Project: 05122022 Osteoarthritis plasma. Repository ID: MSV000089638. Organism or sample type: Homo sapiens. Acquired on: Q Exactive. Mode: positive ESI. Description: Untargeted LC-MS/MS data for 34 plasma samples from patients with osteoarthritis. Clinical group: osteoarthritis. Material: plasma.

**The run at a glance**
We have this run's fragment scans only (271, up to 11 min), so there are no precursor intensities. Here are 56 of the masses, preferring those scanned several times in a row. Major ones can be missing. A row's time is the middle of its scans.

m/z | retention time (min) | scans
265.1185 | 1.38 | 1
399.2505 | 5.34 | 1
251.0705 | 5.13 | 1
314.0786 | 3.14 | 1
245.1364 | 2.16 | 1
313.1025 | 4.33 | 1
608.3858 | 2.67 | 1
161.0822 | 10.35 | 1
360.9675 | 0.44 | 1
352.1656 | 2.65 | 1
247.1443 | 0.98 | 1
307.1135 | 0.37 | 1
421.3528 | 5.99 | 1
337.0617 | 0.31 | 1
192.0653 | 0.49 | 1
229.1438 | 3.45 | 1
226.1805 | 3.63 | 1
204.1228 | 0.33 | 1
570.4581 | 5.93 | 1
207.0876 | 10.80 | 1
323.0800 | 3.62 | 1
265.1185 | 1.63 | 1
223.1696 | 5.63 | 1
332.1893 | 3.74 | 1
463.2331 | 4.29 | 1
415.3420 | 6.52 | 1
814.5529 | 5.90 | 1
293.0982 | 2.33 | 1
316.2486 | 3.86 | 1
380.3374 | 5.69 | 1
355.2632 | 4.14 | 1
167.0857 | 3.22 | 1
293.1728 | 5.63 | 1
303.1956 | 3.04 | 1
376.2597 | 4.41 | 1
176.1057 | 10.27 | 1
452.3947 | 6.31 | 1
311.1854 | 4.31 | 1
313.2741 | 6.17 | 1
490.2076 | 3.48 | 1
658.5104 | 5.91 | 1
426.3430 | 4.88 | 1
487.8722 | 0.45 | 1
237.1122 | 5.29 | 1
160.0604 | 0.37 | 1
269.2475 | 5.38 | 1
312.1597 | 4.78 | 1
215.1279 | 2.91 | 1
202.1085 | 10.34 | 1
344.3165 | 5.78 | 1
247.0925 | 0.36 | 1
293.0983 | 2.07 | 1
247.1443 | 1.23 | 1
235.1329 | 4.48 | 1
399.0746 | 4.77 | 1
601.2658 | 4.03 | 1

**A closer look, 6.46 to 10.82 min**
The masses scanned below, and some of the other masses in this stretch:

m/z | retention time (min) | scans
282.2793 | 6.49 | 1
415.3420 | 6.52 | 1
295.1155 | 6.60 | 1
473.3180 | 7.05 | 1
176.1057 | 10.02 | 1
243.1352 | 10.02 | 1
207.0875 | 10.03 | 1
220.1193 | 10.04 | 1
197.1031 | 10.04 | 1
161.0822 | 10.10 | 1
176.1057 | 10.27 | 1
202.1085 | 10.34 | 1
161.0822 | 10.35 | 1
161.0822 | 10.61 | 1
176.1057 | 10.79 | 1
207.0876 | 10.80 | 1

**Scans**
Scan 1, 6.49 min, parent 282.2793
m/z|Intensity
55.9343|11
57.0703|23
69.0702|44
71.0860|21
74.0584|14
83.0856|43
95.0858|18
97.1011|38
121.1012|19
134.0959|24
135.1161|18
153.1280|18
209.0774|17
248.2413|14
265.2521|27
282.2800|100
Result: Ion formula C18H36NO+; adduct and structure open. (p = 1.00). Class: Fatty Acyls.
Peak formulas, by exact mass: 57.0703 = C4H9+; 69.0702 = C5H9+; 71.0860 = C5H11+; 83.0856 = C6H11+; 95.0858 = C7H11+; 97.1011 = C7H13+; 121.1012 = C9H13+; 135.1161 = C10H15+; 153.1280 = C10H17O+; 265.2521 = C18H33O+; 282.2800 = C18H36NO+ precursor

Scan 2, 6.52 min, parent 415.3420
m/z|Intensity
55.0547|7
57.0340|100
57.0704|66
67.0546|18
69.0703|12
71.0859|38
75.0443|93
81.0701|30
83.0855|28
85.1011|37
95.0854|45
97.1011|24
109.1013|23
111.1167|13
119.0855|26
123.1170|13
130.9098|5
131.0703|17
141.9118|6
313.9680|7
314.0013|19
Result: Likely formula C24H46O5 ([M+H]+, ion C24H47O5+). (p = 0.81). Class: Glycerolipids.
Chance of each structure for C24H48O6 [M+H-H2O]+: 0.11 3-(2,3-Dihydroxypropoxy)-2-hydroxypropyl stearate, CCCCCCCCCCCCCCCCCC(=O)OCC(O)COCC(O)CO; 0.03 [2-(2,3-dihydroxypropoxy)-3-hydroxypropyl] octadecanoate, CCCCCCCCCCCCCCCCCC(=O)OCC(CO)OCC(O)CO; 0.86 something else
Peak formulas, by exact mass: 55.0547 = C4H7+; 57.0340 = C3H5O+; 57.0704 = C4H9+; 67.0546 = C5H7+; 69.0703 = C5H9+; 71.0859 = C5H11+; 75.0443 = C3H7O2+; 81.0701 = C6H9+; 83.0855 = C6H11+; 85.1011 = C6H13+; 95.0854 = C7H11+; 97.1011 = C7H13+; 109.1013 = C8H13+; 111.1167 = C8H15+; 119.0855 = C9H11+; 123.1170 = C9H15+; 131.0703 = C6H11O3+

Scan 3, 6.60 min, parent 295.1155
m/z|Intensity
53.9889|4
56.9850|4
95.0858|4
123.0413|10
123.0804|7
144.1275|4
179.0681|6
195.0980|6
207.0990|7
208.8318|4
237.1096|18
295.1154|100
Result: Ion formula C13H20NaO6+; adduct and structure open. (p = 0.96).
Peak formulas, by exact mass: 95.0858 = C7H11+; 123.0413 = C5H8NaO2+; 123.0804 = C8H11O+; 179.0681 = C8H12NaO3+; 207.0990 = C10H16NaO3+; 237.1096 = C11H18NaO4+; 295.1154 = C13H20NaO6+ precursor

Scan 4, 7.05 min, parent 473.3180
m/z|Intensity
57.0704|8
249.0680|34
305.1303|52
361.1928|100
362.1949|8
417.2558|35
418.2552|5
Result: Likely formula C29H45O3P ([M+H]+, ion C29H46O3P+). (p = 0.93). Class: Benzene and substituted derivatives.
Chance of each structure for C29H45O3P [M+H]+: 0.25 CC(C)(C)c1ccc(OP(C)(=O)Oc2ccc(C(C)(C)C)cc2C(C)(C)C)c(C(C)(C)C)c1; 0.14 bis(2,4-ditert-butylphenyl) methyl phosphite, COP(Oc1ccc(C(C)(C)C)cc1C(C)(C)C)Oc1ccc(C(C)(C)C)cc1C(C)(C)C; 0.11 Cc1cc(C(C)(C)C)c(OP(O)Oc2ccc(C(C)(C)C)cc2C(C)(C)C)c(C(C)(C)C)c1; 0.50 something else
Peak formulas, by exact mass: 57.0704 = C4H9+; 249.0680 = C13H14O3P+; 305.1303 = C17H22O3P+; 361.1928 = C21H30O3P+; 417.2558 = C25H38O3P+

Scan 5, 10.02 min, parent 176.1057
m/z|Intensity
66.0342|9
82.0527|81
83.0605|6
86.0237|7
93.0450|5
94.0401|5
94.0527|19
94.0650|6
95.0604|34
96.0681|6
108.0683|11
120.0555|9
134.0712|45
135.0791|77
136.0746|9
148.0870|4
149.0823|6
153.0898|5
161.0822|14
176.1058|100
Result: Low-mass fragments fit 161.0822 C8H9N4+, 149.0823 C7H9N4+, 134.0712 C7H8N3+, 120.0555 C6H6N3+, 94.0650 C6H8N+, 66.0342 C4H4N+.

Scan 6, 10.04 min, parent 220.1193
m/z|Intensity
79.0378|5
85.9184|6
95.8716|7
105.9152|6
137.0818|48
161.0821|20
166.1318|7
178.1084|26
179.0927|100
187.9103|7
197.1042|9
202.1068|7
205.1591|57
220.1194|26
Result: Ion formula C10H14N5O+; adduct and structure open. This ion alone may not settle the call. (p = 0.98).
Peak formulas, by exact mass: 137.0818 = C6H9N4+; 161.0821 = C8H9N4+; 178.1084 = C8H12N5+; 179.0927 = C8H11N4O+; 220.1194 = C10H14N5O+ precursor

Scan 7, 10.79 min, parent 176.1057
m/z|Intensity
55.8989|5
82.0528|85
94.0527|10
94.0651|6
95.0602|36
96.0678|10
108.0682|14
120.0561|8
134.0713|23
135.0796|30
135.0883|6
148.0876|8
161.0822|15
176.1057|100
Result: Low-mass fragments fit 161.0822 C8H9N4+, 134.0713 C7H8N3+, 120.0561 C6H6N3+, 94.0651 C6H8N+.

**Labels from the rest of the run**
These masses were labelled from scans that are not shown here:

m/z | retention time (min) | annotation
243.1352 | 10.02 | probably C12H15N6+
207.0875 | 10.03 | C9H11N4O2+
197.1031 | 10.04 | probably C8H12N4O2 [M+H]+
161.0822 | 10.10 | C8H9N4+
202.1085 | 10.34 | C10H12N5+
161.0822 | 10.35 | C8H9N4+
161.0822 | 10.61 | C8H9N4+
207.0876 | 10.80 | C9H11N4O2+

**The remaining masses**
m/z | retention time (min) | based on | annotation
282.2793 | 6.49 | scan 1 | C18H36NO+
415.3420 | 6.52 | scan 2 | probably C24H46O5 [M+H]+
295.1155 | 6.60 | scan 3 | C13H20NaO6+
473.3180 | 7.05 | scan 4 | probably C29H45O3P [M+H]+
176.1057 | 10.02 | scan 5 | no label
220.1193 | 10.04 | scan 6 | probably C10H14N5O+
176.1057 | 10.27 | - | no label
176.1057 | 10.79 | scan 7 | no label